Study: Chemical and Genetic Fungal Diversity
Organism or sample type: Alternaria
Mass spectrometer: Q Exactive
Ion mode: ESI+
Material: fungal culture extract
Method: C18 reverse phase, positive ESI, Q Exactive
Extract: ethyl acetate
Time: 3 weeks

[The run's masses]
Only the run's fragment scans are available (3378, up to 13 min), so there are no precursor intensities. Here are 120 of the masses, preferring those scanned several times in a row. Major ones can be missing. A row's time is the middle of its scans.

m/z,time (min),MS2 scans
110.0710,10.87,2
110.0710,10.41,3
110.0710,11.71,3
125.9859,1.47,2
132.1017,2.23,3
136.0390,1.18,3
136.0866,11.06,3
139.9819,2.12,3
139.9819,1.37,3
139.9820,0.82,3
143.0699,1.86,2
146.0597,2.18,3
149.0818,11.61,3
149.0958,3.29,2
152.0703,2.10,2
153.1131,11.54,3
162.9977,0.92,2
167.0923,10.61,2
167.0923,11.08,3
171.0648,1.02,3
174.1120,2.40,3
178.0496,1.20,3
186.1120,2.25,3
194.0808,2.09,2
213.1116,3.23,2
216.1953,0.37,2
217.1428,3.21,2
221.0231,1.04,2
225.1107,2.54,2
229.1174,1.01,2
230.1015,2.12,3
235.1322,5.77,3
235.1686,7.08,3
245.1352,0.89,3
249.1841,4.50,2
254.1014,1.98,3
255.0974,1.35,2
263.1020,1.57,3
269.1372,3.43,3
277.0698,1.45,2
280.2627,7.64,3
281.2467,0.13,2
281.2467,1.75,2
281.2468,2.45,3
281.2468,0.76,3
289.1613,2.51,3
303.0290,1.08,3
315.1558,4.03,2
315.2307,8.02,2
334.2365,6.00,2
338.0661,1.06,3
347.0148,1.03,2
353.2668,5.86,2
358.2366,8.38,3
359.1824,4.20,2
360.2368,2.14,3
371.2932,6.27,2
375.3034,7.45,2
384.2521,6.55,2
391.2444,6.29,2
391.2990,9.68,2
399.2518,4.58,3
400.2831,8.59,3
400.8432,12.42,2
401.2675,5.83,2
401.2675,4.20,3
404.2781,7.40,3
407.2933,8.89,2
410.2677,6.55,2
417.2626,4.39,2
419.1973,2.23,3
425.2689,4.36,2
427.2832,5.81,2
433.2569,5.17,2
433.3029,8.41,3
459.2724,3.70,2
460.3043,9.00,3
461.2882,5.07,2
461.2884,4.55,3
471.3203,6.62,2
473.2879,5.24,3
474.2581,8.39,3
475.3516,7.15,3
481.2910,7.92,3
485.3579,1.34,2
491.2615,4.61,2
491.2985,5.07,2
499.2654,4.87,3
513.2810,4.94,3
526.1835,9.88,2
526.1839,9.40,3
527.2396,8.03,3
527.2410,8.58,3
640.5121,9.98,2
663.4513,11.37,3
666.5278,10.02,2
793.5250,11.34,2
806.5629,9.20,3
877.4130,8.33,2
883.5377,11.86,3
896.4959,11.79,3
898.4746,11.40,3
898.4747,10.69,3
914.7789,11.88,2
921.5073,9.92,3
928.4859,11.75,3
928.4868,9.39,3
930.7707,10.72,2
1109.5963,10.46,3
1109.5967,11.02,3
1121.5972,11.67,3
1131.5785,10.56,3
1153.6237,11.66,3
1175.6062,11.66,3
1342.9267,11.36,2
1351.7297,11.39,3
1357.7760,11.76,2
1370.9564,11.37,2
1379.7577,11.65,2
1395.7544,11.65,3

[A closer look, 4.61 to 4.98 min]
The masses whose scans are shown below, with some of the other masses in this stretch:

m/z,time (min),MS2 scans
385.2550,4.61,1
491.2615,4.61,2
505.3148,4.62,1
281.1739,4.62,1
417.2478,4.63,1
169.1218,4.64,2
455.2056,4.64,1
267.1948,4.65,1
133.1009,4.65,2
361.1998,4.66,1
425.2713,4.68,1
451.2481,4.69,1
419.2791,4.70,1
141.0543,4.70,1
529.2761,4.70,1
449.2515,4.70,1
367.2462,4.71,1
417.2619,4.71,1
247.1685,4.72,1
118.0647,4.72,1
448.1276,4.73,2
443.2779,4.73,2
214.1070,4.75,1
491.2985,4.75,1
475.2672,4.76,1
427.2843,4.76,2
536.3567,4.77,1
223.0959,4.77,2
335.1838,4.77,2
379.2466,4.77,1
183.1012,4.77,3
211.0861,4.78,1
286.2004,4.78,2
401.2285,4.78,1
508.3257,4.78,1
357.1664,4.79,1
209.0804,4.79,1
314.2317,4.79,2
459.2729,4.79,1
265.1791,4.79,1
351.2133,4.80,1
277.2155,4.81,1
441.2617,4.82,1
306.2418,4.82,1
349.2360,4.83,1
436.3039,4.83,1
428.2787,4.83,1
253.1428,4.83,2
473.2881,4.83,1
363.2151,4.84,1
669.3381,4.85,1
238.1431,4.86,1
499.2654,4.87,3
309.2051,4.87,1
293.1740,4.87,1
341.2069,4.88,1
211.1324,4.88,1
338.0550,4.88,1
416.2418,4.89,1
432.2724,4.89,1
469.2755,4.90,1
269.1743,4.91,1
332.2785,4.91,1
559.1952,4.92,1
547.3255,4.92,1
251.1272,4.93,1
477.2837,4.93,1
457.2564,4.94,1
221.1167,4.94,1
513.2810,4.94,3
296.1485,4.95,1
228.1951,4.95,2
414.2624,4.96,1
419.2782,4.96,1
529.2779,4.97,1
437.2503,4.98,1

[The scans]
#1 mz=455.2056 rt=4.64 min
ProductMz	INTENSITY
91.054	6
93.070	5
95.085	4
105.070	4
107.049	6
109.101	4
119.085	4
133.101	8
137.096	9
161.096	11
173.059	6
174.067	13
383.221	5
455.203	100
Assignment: Likely formula C26H30O7 ([M+H]+, ion C26H31O7+).

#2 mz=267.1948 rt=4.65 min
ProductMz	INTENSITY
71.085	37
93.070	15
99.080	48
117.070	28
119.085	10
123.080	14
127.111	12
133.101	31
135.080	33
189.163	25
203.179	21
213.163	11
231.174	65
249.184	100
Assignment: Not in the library, but it fragments like FA 18:2;O offset by -30.0470 = -C2H6. Likely C16H26O3, observed as [M+H]+. Treat the relationship as a lead only.

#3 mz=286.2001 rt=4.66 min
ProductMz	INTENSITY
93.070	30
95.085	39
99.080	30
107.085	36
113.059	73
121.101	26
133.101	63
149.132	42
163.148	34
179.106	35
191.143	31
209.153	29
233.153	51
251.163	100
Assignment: Likely formula C15H24O4 ([M+NH4]+, ion C15H28NO4+).

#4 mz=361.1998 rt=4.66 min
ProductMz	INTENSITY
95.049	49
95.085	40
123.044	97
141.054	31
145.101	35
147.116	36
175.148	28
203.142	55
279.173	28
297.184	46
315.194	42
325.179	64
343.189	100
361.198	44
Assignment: Ion formula C21H29O5+; adduct and structure open. Class: Prenol lipids.

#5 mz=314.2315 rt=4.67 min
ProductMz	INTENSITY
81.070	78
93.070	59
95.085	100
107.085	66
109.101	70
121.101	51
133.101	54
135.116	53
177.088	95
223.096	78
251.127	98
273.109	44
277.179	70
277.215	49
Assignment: Tentative composition C17H32NO4+. A better scan would help confirm this.

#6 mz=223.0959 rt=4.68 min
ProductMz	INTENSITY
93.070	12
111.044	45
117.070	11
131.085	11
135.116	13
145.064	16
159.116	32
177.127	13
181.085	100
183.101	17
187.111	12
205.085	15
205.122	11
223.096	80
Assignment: Ion formula C12H15O4+; adduct and structure open.

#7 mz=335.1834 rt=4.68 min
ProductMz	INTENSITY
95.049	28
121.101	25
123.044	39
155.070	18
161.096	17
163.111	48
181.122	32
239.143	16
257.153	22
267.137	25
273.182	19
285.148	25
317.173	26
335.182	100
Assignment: Losses from the precursor: H2O to 317.173. By mass alone: 163.111 C11H15O+, 155.070 C8H11O3+, 123.044 C7H7O2+, 95.049 C6H7O+. Formula candidates: C19H27O5+, score 0.90.

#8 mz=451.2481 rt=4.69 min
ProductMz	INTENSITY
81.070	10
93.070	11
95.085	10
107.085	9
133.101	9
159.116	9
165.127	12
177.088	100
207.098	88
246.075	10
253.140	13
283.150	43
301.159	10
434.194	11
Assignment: By mass alone: 165.127 C11H17O+, 159.116 C12H15+, 95.085 C7H11+, 93.070 C7H9+, 81.070 C6H9+.

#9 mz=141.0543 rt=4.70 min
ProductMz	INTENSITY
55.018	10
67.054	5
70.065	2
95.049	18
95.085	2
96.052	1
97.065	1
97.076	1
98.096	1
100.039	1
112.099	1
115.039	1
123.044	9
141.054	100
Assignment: Ion formula C7H9O3+; adduct and structure open.

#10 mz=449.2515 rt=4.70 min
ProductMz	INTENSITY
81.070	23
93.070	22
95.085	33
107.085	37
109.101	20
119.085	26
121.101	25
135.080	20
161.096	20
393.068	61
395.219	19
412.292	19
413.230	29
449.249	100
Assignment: Losses from the precursor: 2 H2O to 413.230, 3 H2O to 395.219. By mass alone: 119.085 C9H11+, 107.085 C8H11+, 95.085 C7H11+, 93.070 C7H9+, 81.070 C6H9+.

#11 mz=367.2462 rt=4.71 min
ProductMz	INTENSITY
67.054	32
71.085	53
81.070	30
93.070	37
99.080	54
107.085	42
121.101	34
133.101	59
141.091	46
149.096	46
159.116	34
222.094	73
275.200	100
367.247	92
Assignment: Ion formula C21H35O5+; adduct and structure open.

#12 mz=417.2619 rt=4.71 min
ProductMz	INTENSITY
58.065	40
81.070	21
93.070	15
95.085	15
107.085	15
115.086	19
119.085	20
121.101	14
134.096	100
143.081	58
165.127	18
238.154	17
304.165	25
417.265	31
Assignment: Ion formula C25H37O5+; adduct and structure open. A better scan would help confirm this.

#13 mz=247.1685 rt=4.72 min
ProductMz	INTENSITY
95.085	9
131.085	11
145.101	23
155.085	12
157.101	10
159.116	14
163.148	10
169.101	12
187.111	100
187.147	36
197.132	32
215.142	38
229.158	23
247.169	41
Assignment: Ion formula C16H23O2+; adduct and structure open. Class: Prenol lipids.

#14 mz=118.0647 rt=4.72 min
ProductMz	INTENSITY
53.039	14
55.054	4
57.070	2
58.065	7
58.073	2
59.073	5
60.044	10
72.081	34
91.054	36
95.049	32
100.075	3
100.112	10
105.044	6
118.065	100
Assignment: Losses from the precursor: HCN to 91.054. Tentative composition C8H8N+.

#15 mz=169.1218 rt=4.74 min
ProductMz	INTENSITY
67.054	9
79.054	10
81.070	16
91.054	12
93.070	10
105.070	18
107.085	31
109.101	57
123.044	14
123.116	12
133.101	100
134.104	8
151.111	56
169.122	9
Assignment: Ion formula C10H17O2+; adduct and structure open. Class: Lactones.

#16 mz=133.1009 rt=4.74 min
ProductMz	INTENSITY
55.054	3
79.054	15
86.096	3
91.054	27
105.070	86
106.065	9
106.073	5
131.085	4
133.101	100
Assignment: Ion formula C10H13+; adduct and structure open.

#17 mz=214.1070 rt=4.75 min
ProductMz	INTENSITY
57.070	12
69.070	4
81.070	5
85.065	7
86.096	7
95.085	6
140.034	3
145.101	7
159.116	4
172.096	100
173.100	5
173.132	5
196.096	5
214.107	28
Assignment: Ion formula C10H16NO4+; adduct and structure open.

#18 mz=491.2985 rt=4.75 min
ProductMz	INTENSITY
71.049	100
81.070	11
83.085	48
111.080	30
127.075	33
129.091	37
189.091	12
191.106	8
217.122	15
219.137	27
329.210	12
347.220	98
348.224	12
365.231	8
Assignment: Tentative composition C28H43O7+.

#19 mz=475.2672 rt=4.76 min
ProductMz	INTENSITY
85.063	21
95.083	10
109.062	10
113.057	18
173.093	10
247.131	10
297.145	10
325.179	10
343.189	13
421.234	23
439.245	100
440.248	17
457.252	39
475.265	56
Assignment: Tentative composition C27H39O7+. A better scan would help confirm this.

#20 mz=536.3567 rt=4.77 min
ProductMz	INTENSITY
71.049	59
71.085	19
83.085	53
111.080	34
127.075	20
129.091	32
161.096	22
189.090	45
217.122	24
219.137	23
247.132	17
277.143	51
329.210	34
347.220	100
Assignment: Tentative composition C30H50NO7+.

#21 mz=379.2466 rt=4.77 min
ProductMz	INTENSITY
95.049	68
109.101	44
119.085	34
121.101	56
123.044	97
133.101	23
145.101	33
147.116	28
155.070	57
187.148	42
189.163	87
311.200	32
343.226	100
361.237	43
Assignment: Ion formula C22H35O5+; adduct and structure open. Class: Prenol lipids.

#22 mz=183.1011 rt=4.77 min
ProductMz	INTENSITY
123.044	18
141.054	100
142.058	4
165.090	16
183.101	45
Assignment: Ion formula C10H15O3+; adduct and structure open.

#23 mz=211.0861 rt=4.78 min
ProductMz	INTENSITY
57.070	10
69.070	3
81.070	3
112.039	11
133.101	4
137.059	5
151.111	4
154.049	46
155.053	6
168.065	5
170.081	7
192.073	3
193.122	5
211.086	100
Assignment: Tentative composition C13H11N2O+. The call may need more than this one scan.

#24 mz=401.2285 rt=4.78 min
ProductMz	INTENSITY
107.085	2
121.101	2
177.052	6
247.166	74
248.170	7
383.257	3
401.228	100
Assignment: Likely formula C22H34O5 ([M+Na]+, ion C22H34NaO5+). Class: Prenol lipids.
Structure candidates for C22H34O5 [M+Na]+, most likely first: Tricycloalternarene 7b, COC1CCC2=C(CC3C(C(C)CCC(O)C(C)(C)O)=CCC3(C)O2)C1=O, p=9%; Tricycloalternarene 7a, COC1CCC(=O)C2=C1OC1(C)CC=C(C(C)CCC(O)C(C)(C)O)C1C2, p=7%; none of these, p=84%

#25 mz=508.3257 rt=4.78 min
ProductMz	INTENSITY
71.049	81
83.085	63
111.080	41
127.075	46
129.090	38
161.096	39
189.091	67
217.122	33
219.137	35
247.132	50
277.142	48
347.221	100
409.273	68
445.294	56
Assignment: Likely formula C28H42O7 ([M+NH4]+, ion C28H46NO7+).

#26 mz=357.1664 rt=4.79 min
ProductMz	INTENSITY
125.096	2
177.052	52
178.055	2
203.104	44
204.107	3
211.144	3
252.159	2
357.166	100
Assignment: Likely formula C19H26O5 ([M+Na]+, ion C19H26NaO5+).

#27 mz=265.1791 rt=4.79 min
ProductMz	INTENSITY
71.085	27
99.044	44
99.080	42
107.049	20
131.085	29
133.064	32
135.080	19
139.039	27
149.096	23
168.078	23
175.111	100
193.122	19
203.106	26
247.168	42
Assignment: Ion formula C16H25O3+; adduct and structure open.

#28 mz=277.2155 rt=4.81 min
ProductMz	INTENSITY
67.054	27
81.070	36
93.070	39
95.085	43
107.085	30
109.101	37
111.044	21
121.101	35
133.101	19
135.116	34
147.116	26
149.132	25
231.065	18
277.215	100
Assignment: Ion formula C18H29O2+; adduct and structure open.

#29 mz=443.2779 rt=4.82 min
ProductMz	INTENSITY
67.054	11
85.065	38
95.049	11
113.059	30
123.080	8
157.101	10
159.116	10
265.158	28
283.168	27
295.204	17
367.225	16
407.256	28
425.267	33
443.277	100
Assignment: Ion formula C27H39O5+; adduct and structure open.

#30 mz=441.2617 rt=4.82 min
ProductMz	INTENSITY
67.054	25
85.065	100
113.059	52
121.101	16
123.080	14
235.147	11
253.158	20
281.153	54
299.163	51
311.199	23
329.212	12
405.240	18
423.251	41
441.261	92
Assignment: Ion formula C27H37O5+; adduct and structure open.

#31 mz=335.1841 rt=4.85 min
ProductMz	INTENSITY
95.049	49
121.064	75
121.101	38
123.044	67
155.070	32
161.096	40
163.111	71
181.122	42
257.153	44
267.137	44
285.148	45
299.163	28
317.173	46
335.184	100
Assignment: Comes out with scan 26, and together they fit one molecule, C19H26O5, as [M+Na]+ there and [M+H]+ here. So this ion is probably C19H27O5+.

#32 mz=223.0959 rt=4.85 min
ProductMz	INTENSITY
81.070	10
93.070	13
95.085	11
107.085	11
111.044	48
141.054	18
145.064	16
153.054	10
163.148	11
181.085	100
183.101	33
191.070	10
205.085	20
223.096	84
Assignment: Ion formula C12H15O4+; adduct and structure open.

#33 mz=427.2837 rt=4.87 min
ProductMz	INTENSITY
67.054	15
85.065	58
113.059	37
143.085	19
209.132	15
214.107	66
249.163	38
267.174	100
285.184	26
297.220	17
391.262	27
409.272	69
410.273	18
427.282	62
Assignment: Ion formula C27H39O4+; adduct and structure open. Class: Steroids and steroid derivatives.

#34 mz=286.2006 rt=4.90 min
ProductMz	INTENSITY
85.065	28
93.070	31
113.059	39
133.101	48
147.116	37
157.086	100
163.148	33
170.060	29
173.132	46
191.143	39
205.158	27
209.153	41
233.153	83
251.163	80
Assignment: Ion formula C15H28NO4+; adduct and structure open.

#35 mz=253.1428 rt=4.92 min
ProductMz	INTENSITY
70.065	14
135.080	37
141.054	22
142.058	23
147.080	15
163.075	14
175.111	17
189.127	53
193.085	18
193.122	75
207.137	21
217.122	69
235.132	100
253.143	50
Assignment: Formula C14H20O4 ([M+H]+), rings plus double bonds: 5. No structure assigned.

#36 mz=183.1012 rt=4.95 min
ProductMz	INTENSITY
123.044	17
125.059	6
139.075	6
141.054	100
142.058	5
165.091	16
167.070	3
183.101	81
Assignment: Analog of 2-Methyl-5-(prop-1-en-2-yl)cyclohex-3-enone (C=C(C)C1C=CC(C)C(=O)C1); mass difference +31.9898, +O2. That gives C10H14O3 ([M+H]+). Likely change: two more oxygens. The scaffold is a hypothesis.

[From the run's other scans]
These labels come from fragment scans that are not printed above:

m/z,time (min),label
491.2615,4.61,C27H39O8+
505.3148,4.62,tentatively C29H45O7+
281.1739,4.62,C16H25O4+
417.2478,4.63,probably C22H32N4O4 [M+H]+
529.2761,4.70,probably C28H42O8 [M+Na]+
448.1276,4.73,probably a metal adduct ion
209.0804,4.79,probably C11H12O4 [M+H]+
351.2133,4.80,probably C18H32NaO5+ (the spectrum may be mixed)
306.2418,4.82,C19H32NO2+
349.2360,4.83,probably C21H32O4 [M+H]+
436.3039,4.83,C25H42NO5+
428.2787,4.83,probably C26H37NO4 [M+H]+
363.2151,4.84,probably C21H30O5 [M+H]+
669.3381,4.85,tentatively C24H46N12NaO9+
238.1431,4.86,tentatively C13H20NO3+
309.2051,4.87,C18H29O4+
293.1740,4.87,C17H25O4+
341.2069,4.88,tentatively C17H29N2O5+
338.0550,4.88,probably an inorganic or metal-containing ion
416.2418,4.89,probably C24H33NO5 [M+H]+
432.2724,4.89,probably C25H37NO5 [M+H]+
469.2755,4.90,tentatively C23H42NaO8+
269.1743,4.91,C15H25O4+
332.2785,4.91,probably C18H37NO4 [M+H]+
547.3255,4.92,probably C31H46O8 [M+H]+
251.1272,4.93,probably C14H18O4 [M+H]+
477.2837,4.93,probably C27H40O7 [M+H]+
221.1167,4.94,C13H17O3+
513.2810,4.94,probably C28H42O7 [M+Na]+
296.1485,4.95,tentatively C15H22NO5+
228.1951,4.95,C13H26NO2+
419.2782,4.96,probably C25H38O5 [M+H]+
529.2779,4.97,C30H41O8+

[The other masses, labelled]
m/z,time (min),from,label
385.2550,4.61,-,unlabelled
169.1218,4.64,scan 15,C10H17O2+
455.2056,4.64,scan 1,probably C26H30O7 [M+H]+
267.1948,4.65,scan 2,probably C16H26O3 [M+H]+
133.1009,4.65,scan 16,C10H13+
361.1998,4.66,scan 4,C21H29O5+
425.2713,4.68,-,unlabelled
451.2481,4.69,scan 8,unlabelled
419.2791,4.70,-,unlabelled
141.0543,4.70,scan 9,C7H9O3+
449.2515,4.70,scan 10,unlabelled
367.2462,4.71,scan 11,C21H35O5+
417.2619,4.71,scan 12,probably C25H37O5+
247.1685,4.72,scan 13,C16H23O2+
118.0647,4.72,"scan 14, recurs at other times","tentatively C8H8N+ (perhaps background, or a peak's tail)"
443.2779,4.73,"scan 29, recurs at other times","C27H39O5+ (perhaps background, or a peak's tail)"
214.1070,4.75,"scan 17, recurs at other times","C10H16NO4+ (perhaps background, or a peak's tail)"
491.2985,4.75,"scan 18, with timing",probably [M+H]+ of the molecule that gives 508.3257 (C28H42O7)
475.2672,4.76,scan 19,tentatively C27H39O7+
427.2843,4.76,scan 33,C27H39O4+
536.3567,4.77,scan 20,tentatively C30H50NO7+
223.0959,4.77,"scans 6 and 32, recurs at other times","C12H15O4+ (perhaps background, or a peak's tail)"
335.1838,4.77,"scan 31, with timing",probably [M+H]+ of the molecule that gives 357.1664 (C19H26O5)
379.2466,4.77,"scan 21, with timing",probably [M+H]+ of the molecule that gives 401.2285 (C22H34O5)
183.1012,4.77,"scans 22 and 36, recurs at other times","probably C10H14O3 [M+H]+ (perhaps background, or a peak's tail)"
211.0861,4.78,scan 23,tentatively C13H11N2O+
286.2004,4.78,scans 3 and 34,probably C15H24O4 [M+NH4]+
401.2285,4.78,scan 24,probably C22H34O5 [M+Na]+
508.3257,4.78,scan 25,probably C28H42O7 [M+NH4]+
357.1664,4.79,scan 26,probably C19H26O5 [M+Na]+
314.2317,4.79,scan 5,tentatively C17H32NO4+
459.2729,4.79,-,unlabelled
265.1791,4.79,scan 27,C16H25O3+
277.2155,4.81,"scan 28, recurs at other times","C18H29O2+ (perhaps background, or a peak's tail)"
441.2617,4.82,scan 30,C27H37O5+
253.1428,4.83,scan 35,probably C14H20O4 [M+H]+
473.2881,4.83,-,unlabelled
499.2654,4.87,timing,probably [M+Na]+ of the molecule that gives 477.2837 (C27H40O7)
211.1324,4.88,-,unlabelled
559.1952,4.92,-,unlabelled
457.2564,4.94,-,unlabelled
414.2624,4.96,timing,probably [M+H-H2O]+ of the molecule that gives 432.2724 (C25H37NO5)
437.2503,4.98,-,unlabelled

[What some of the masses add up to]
- At 4.78 min, 2 masses probably come from one molecule, C22H34O5: 401.2285 [M+Na]+ and 379.2466 [M+H]+.
- At 4.78 min, 2 masses probably come from one molecule, C28H42O7: 508.3257 [M+NH4]+ and 491.2985 [M+H]+.
- At 4.79 min, 2 masses probably come from one molecule, C19H26O5: 357.1664 [M+Na]+ and 335.1838 [M+H]+.
- At 4.89 min, 2 masses probably come from one molecule, C25H37NO5: 432.2724 [M+H]+ and 414.2624 [M+H-H2O]+.
- At 4.93 min, 2 masses probably come from one molecule, C27H40O7: 477.2837 [M+H]+ and 499.2654 [M+Na]+.